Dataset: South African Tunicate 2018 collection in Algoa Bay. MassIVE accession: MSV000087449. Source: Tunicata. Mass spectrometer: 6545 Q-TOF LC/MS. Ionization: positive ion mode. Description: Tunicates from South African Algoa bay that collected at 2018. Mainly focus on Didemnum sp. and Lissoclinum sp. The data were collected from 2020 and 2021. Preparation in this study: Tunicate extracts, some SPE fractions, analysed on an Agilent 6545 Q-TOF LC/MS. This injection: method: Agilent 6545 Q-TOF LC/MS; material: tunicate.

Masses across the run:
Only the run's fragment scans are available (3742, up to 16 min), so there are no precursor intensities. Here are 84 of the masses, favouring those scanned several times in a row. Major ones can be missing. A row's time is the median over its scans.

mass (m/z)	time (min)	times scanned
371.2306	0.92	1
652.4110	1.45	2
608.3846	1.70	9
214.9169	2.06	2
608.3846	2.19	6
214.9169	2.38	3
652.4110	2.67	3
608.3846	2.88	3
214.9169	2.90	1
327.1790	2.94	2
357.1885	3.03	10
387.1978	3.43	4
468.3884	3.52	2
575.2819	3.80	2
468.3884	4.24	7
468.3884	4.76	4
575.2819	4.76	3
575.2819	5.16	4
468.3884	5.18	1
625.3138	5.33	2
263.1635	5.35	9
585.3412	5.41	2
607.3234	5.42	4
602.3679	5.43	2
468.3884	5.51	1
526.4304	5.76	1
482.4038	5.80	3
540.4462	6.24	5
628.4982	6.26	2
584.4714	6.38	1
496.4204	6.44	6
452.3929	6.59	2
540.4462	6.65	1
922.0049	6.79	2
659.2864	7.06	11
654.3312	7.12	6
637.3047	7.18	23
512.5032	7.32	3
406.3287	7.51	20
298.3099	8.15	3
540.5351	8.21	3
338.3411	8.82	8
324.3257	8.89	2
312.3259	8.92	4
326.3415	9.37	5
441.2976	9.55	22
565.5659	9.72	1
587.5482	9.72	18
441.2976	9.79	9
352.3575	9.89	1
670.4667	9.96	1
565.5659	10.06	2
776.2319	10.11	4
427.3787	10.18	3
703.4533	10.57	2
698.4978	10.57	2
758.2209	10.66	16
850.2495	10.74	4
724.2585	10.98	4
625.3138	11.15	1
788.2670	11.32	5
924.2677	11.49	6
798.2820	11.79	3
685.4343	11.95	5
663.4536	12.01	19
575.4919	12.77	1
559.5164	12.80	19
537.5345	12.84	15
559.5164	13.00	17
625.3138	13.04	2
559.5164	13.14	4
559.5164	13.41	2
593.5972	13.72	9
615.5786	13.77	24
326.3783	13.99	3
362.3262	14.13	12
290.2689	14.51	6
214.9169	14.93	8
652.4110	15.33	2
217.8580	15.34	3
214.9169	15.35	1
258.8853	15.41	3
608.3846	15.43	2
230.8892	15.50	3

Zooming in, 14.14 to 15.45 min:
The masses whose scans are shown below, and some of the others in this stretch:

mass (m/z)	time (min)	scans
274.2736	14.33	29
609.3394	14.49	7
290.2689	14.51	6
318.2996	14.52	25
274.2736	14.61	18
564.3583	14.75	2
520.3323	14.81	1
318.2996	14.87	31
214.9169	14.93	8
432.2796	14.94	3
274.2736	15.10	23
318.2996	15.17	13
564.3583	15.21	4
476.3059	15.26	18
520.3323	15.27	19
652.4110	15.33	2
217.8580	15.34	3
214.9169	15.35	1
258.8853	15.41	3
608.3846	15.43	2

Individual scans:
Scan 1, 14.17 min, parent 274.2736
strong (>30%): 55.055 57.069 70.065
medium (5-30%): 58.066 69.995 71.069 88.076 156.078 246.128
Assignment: The ion is C16H36NO2+. (p = 0.99).
Ranked candidates: Lauryldiethanolamine, CCCCCCCCCCCCN(CCO)CCO as [M+H]+, p=0.16; 2-[2-ethyldecyl(2-hydroxyethyl)amino]ethanol, CCCCCCCCC(CC)CN(CCO)CCO as [M+H]+, p=0.05; Palmitic acid, CCCCCCCCCCCCCCCC(=O)O as [M+NH4]+, p=0.04; other, p=0.75
Peak assignments: 88.076: C4H10NO+; 70.065: C4H8N+; 58.066: C3H8N+; 57.069: C4H9+; 55.055: C4H7+

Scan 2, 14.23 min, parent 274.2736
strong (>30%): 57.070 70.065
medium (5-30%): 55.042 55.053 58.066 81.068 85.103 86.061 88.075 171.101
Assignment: The ion is C16H36NO2+. (p = 0.98).
Peak assignments: 57.070: C4H9+

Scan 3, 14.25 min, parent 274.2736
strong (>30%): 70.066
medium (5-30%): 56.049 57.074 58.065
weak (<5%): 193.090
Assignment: Ion C16H36NO2+, likely [M+H]+ of C16H35NO2; structure open. (p = 0.73). Class: Fatty Acyls.
Ranked candidates: Lauryldiethanolamine, CCCCCCCCCCCCN(CCO)CCO as [M+H]+, p=0.26; Ethyl myristate, CCCCCCCCCCCCCC(=O)OCC as [M+NH4]+, p=0.22; Butyl laurate, CCCCCCCCCCCC(=O)OCCCC as [M+NH4]+, p=0.05; Octyl octanoate, CCCCCCCCOC(=O)CCCCCCC as [M+NH4]+, p=0.04; other, p=0.43
Peak assignments: 70.066: C4H8N+; 58.065: C3H8N+; 56.049: C3H6N+

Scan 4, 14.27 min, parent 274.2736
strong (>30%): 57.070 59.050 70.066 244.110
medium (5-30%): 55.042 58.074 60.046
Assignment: The ion is C16H36NO2+. (p = 0.99).
Ranked candidates: Lauryldiethanolamine, CCCCCCCCCCCCN(CCO)CCO as [M+H]+, p=0.15; 2-[2-ethyldecyl(2-hydroxyethyl)amino]ethanol, CCCCCCCCC(CC)CN(CCO)CCO as [M+H]+, p=0.05; Palmitic acid, CCCCCCCCCCCCCCCC(=O)O as [M+NH4]+, p=0.04; other, p=0.76
Peak assignments: 70.066: C4H8N+; 57.070: C4H9+

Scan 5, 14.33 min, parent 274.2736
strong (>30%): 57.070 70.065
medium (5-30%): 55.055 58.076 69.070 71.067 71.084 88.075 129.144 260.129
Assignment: The ion is C16H36NO2+. (p = 0.99).
Ranked candidates: Lauryldiethanolamine, CCCCCCCCCCCCN(CCO)CCO as [M+H]+, p=0.16; 2-[2-ethyldecyl(2-hydroxyethyl)amino]ethanol, CCCCCCCCC(CC)CN(CCO)CCO as [M+H]+, p=0.05; Palmitic acid, CCCCCCCCCCCCCCCC(=O)O as [M+NH4]+, p=0.04; other, p=0.75
Peak assignments: 88.075: C4H10NO+; 70.065: C4H8N+; 69.070: C5H9+; 57.070: C4H9+; 55.055: C4H7+

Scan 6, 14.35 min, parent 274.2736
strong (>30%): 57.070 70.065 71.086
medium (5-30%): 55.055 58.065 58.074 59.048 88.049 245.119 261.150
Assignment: The ion is C16H36NO2+. (p = 0.99).
Ranked candidates: Lauryldiethanolamine, CCCCCCCCCCCCN(CCO)CCO as [M+H]+, p=0.16; 2-[2-ethyldecyl(2-hydroxyethyl)amino]ethanol, CCCCCCCCC(CC)CN(CCO)CCO as [M+H]+, p=0.05; Palmitic acid, CCCCCCCCCCCCCCCC(=O)O as [M+NH4]+, p=0.04; other, p=0.75
Peak assignments: 71.086: C5H11+; 70.065: C4H8N+; 59.048: C3H7O+; 58.065: C3H8N+; 57.070: C4H9+; 55.055: C4H7+

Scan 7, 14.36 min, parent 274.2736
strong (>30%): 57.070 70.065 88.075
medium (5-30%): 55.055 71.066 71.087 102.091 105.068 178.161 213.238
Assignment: The ion is C16H36NO2+. (p = 0.99).
Ranked candidates: Lauryldiethanolamine, CCCCCCCCCCCCN(CCO)CCO as [M+H]+, p=0.16; 2-[2-ethyldecyl(2-hydroxyethyl)amino]ethanol, CCCCCCCCC(CC)CN(CCO)CCO as [M+H]+, p=0.05; Palmitic acid, CCCCCCCCCCCCCCCC(=O)O as [M+NH4]+, p=0.04; other, p=0.75
Peak assignments: 102.091: C5H12NO+; 88.075: C4H10NO+; 70.065: C4H8N+; 57.070: C4H9+; 55.055: C4H7+

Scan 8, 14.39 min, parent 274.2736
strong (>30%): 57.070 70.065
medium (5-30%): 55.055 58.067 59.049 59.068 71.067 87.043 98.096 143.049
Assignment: The ion is C16H36NO2+. (p = 0.99).
Ranked candidates: Lauryldiethanolamine, CCCCCCCCCCCCN(CCO)CCO as [M+H]+, p=0.16; 2-[2-ethyldecyl(2-hydroxyethyl)amino]ethanol, CCCCCCCCC(CC)CN(CCO)CCO as [M+H]+, p=0.05; Palmitic acid, CCCCCCCCCCCCCCCC(=O)O as [M+NH4]+, p=0.04; other, p=0.75
Peak assignments: 98.096: C6H12N+; 70.065: C4H8N+; 59.049: C3H7O+; 57.070: C4H9+; 55.055: C4H7+

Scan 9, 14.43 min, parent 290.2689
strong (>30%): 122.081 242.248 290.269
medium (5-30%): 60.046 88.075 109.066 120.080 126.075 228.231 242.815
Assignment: The ion is C16H36NO3+. (p = 0.95).
Peak assignments: 290.269: C16H36NO3+ (precursor); 242.248: C15H32NO+ (CH4O2 lost); 228.231: C14H30NO+ (C2H6O2 lost); 122.081: C4H12NO3+; 88.075: C4H10NO+

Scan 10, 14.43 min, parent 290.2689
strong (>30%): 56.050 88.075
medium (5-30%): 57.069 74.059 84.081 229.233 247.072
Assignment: The ion is C16H36NO3+. (p = 1.00).
Peak assignments: 88.075: C4H10NO+; 84.081: C5H10N+; 57.069: C4H9+; 56.050: C3H6N+

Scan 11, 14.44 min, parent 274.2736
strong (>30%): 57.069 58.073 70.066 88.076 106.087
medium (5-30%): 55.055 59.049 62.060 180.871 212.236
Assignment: The ion is C16H36NO2+. (p = 0.99).
Ranked candidates: Lauryldiethanolamine, CCCCCCCCCCCCN(CCO)CCO as [M+H]+, p=0.16; 2-[2-ethyldecyl(2-hydroxyethyl)amino]ethanol, CCCCCCCCC(CC)CN(CCO)CCO as [M+H]+, p=0.05; Palmitic acid, CCCCCCCCCCCCCCCC(=O)O as [M+NH4]+, p=0.04; other, p=0.75
Peak assignments: 106.087: C4H12NO2+; 88.076: C4H10NO+; 70.066: C4H8N+; 62.060: C2H8NO+; 59.049: C3H7O+; 57.069: C4H9+

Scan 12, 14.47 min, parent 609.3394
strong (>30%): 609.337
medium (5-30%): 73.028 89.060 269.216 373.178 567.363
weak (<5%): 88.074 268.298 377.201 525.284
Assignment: Best ion formula, uncertain: C34H50NaO8+. A better scan would help confirm this. (p = 0.66).
Peak assignments: 609.337: C34H50NaO8+ (precursor); 373.178: C23H26NaO3+; 73.028: C3H5O2+

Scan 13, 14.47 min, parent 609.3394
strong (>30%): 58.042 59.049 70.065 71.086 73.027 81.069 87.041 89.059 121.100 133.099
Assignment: Small ions: 89.059 C4H9O2+, 81.069 C6H9+, 71.086 C5H11+, 70.065 C4H8N+, 59.049 C3H7O+. Possible markers: 89.059 (polyethylene glycol unit), 70.065 (proline immonium).

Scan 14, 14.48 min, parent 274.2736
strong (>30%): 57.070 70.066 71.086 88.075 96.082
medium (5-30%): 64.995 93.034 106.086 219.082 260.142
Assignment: The ion is C16H36NO2+. (p = 0.99).
Peak assignments: 71.086: C5H11+; 57.070: C4H9+

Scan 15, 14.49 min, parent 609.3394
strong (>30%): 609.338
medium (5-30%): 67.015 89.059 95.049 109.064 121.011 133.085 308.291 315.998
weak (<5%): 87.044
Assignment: Best ion formula, uncertain: C34H50NaO8+. A better scan would help confirm this.

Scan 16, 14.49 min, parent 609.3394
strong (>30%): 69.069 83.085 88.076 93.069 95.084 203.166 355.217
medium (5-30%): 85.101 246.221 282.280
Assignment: Best ion formula, uncertain: C34H50NaO8+. A better scan would help confirm this.

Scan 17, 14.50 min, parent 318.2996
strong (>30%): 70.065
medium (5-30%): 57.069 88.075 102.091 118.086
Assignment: The ion is C18H40NO3+. (p = 1.00).
Ranked candidates: 1-[bis(2-hydroxyethyl)amino]tetradecan-2-ol, CCCCCCCCCCCCC(O)CN(CCO)CCO as [M+H]+, p=0.18; 10(S)-Hydroxyoctadecanoic acid, CCCCCCCCC(O)CCCCCCCCC(=O)O as [M+NH4]+, p=0.03; other, p=0.79
Peak assignments: 118.086: C5H12NO2+; 102.091: C5H12NO+; 88.075: C4H10NO+; 70.065: C4H8N+; 57.069: C4H9+

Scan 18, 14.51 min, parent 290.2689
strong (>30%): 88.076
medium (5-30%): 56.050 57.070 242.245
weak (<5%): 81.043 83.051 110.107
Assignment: The ion is C16H36NO3+. (p = 0.99). Class: Organonitrogen compounds.
Ranked candidates for C16H35NO3 [M+H]+: N,N-bis(2-hydroxyethyl)dodecan-1-amine oxide, CCCCCCCCCCCC[N+]([O-])(CCO)CCO, p=0.38; other, p=0.62
Peak assignments: 88.076: C4H10NO+; 57.070: C4H9+; 56.050: C3H6N+

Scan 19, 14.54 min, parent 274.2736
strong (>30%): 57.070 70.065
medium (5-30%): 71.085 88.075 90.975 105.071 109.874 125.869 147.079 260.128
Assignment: The ion is C16H36NO2+. (p = 0.99).
Peak assignments: 71.085: C5H11+; 57.070: C4H9+

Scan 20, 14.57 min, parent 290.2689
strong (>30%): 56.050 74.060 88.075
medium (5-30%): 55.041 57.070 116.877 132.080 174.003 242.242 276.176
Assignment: The ion is C16H36NO3+. (p = 1.00).
Peak assignments: 88.075: C4H10NO+; 74.060: C3H8NO+; 57.070: C4H9+; 56.050: C3H6N+

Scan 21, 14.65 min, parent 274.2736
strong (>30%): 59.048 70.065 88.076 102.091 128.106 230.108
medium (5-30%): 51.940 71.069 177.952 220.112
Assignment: Ion C16H36NO2+, likely [M+H]+ of C16H35NO2; structure open. (p = 0.91).
Peak assignments: 128.106: C7H14NO+; 102.091: C5H12NO+; 88.076: C4H10NO+; 70.065: C4H8N+; 59.048: C3H7O+

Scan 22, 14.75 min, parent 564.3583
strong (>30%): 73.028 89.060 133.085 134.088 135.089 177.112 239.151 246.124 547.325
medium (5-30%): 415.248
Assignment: The ion is C24H54NO13+. (p = 0.98). Class: Organooxygen compounds.
Peak assignments: 246.124: C15H18O3+•; 239.151: C13H21NO3+•; 177.112: C8H17O4+; 133.085: C6H13O3+; 89.060: C4H9O2+; 73.028: C3H5O2+

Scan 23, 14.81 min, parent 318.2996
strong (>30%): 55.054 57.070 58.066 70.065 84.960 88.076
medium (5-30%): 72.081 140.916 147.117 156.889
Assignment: The ion is C18H40NO3+. (p = 0.99).
Peak assignments: 147.117: C11H15+; 88.076: C4H10NO+; 72.081: C4H10N+; 70.065: C4H8N+; 58.066: C3H8N+; 57.070: C4H9+; 55.054: C4H7+

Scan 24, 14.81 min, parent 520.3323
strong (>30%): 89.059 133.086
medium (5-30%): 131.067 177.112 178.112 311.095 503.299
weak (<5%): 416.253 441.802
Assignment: undecaethylene glycol, OCCOCCOCCOCCOCCOCCOCCOCCOCCOCCOCCO or a close isomer (C22H46O12, [M+NH4]+). (p = 0.94). Class: Organooxygen compounds.
Ranked candidates for C22H46O12 [M+NH4]+: undecaethylene glycol, OCCOCCOCCOCCOCCOCCOCCOCCOCCOCCOCCO, p=0.47; other, p=0.53
Peak assignments: 177.112: C8H17O4+; 133.086: C6H13O3+; 89.059: C4H9O2+

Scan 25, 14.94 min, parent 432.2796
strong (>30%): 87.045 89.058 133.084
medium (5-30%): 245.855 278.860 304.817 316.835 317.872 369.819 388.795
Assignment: Best ion formula, uncertain: C18H42NO10+. A better scan would help confirm this. Much of the strong signal is not assigned to this ion.

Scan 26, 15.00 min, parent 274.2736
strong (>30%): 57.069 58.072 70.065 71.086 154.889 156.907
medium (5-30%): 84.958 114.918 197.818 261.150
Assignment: The ion is C16H36NO2+. (p = 1.00).
Ranked candidates: Lauryldiethanolamine, CCCCCCCCCCCCN(CCO)CCO as [M+H]+, p=0.43; Octyl octanoate, CCCCCCCCOC(=O)CCCCCCC as [M+NH4]+, p=0.03; other, p=0.54
Peak assignments: 71.086: C5H11+; 70.065: C4H8N+; 57.069: C4H9+

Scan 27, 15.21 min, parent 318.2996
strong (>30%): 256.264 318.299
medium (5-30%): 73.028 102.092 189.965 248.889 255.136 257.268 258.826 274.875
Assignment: Best ion formula, uncertain: C18H40NO3+. Much of the strong signal is not assigned to this ion.

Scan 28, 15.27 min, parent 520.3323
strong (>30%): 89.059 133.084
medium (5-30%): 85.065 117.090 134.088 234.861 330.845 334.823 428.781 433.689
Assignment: The ion is C22H50NO12+. A better scan would help confirm this. Much of the strong signal is not assigned to this ion.

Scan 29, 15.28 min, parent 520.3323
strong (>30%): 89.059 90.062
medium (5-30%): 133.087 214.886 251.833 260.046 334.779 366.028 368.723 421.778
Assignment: [M+NH4]+ of C22H46O12, probably undecaethylene glycol, OCCOCCOCCOCCOCCOCCOCCOCCOCCOCCOCCO. Much of the strong signal is not assigned to this ion.

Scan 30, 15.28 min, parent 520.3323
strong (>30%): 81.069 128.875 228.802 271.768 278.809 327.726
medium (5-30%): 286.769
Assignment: The ion is C22H50NO12+. A better scan would help confirm this. Much of the strong signal is not assigned to this ion.

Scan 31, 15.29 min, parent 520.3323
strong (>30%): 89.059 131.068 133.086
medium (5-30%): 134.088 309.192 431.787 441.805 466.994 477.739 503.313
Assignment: The ion is C22H50NO12+. A better scan would help confirm this.

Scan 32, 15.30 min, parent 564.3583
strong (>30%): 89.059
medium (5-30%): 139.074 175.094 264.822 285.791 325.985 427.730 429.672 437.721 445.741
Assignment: [M+NH4]+ of C24H50O13, probably dodecaethylene glycol, OCCOCCOCCOCCOCCOCCOCCOCCOCCOCCOCCOCCO.

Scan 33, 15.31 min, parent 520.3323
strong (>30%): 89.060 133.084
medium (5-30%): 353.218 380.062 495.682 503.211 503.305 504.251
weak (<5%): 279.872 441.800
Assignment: [M+NH4]+ of C22H46O12, probably undecaethylene glycol, OCCOCCOCCOCCOCCOCCOCCOCCOCCOCCOCCO. (p = 0.81). Class: Organooxygen compounds. A better scan would help confirm this.
Ranked candidates for C22H46O12 [M+NH4]+: undecaethylene glycol, OCCOCCOCCOCCOCCOCCOCCOCCOCCOCCOCCO, p=0.81; CCOC(O)COCCOCCOCCOCCOCCOCCOCCOCCOCCO, p=0.03; other, p=0.16
Peak assignments: 503.305: C22H47O12+ (NH3 lost); 89.060: C4H9O2+ (*CCOCCO)

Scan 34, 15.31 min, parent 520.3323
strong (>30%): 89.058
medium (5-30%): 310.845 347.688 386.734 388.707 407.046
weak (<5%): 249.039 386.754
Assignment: Best ion formula, uncertain: C22H50NO12+.

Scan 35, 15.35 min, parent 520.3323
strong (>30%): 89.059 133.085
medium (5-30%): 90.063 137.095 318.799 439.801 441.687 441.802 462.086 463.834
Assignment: [M+NH4]+ of C22H46O12, probably undecaethylene glycol, OCCOCCOCCOCCOCCOCCOCCOCCOCCOCCOCCO. (p = 0.86). Class: Organooxygen compounds.
Ranked candidates for C22H46O12 [M+NH4]+: undecaethylene glycol, OCCOCCOCCOCCOCCOCCOCCOCCOCCOCCOCCO, p=0.86; CCOC(O)COCCOCCOCCOCCOCCOCCOCCOCCOCCO, p=0.04; other, p=0.10
Peak assignments: 137.095: C9H13O+; 133.085: C6H13O3+ (*CCOCCOCCO); 89.059: C4H9O2+ (*CCOCCO)

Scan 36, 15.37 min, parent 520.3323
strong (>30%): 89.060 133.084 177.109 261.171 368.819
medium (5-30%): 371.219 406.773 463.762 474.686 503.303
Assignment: [M+NH4]+ of C22H46O12, probably undecaethylene glycol, OCCOCCOCCOCCOCCOCCOCCOCCOCCOCCOCCO. Much of the strong signal is not assigned to this ion.

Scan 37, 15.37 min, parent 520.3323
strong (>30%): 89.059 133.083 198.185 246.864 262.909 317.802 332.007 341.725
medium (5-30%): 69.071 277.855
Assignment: Best ion formula, uncertain: C22H50NO12+. Much of the strong signal is not assigned to this ion.

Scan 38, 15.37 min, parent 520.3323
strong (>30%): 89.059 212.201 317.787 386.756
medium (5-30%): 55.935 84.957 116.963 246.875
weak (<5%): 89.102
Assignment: Best ion formula, uncertain: C22H50NO12+. Much of the strong signal is not assigned to this ion.

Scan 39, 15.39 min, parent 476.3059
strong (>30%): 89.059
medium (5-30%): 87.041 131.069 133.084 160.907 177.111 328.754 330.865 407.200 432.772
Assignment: [M+NH4]+ of C20H42O11, probably decaethylene glycol, OCCOCCOCCOCCOCCOCCOCCOCCOCCOCCO. (p = 0.87).
Ranked candidates for C20H42O11 [M+NH4]+: decaethylene glycol, OCCOCCOCCOCCOCCOCCOCCOCCOCCOCCO, p=0.87; other, p=0.13
Peak assignments: 131.069: C6H11O3+; 89.059: C4H9O2+ (*CCOCCO)

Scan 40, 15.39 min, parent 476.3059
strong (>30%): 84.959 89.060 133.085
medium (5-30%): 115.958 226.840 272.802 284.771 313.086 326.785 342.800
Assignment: [M+NH4]+ of C20H42O11, probably decaethylene glycol, OCCOCCOCCOCCOCCOCCOCCOCCOCCOCCO. (p = 0.83). Class: Organooxygen compounds.
Ranked candidates for C20H42O11 [M+NH4]+: decaethylene glycol, OCCOCCOCCOCCOCCOCCOCCOCCOCCOCCO, p=0.83; other, p=0.17
Peak assignments: 133.085: C6H13O3+ (*CCOCCOCCO); 89.060: C4H9O2+ (*CCOCCO)

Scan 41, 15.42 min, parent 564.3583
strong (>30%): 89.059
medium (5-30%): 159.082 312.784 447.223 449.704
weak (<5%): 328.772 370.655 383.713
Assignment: [M+NH4]+ of C24H50O13, probably dodecaethylene glycol, OCCOCCOCCOCCOCCOCCOCCOCCOCCOCCOCCOCCO. (p = 0.75).
Ranked candidates for C24H50O13 [M+NH4]+: dodecaethylene glycol, OCCOCCOCCOCCOCCOCCOCCOCCOCCOCCOCCOCCO, p=0.75; other, p=0.25
Peak assignments: 89.059: C4H9O2+ (*CCOCCO)

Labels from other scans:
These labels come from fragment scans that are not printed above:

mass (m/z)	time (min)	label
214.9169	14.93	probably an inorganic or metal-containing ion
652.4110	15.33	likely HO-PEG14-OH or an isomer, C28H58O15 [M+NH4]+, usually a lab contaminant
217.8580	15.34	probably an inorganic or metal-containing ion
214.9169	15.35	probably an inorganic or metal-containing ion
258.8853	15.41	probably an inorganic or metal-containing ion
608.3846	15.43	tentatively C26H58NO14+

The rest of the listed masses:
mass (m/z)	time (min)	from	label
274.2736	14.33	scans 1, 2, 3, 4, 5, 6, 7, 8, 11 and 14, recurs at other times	probably C16H35NO2 [M+H]+ (perhaps background, or a peak's tail)
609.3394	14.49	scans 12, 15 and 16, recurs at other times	tentatively C34H50NaO8+ (perhaps background, or a peak's tail)
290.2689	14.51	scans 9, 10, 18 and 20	C16H36NO3+
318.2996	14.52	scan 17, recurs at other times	C18H40NO3+ (perhaps background, or a peak's tail)
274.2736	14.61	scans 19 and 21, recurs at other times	probably C16H35NO2 [M+H]+ (perhaps background, or a peak's tail)
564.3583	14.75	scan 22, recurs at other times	C24H54NO13+ (perhaps background, or a peak's tail)
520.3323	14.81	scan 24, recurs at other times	undecaethylene glycol or an isomer, C22H46O12 [M+NH4]+, usually a lab contaminant (perhaps background, or a peak's tail)
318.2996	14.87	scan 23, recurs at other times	C18H40NO3+ (perhaps background, or a peak's tail)
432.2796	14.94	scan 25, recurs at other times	tentatively C18H42NO10+ (the spectrum may be mixed) (perhaps background, or a peak's tail)
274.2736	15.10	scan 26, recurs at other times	C16H36NO2+ (perhaps background, or a peak's tail)
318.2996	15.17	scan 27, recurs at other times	tentatively C18H40NO3+ (the spectrum may be mixed) (perhaps background, or a peak's tail)
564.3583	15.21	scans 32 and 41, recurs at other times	likely dodecaethylene glycol, C24H50O13 [M+NH4]+, usually a lab contaminant (perhaps background, or a peak's tail)
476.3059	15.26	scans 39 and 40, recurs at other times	likely decaethylene glycol, C20H42O11 [M+NH4]+, usually a lab contaminant (perhaps background, or a peak's tail)
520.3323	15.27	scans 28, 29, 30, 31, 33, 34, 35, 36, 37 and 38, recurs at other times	likely undecaethylene glycol, C22H46O12 [M+NH4]+ (the spectrum may be mixed), usually a lab contaminant (perhaps background, or a peak's tail)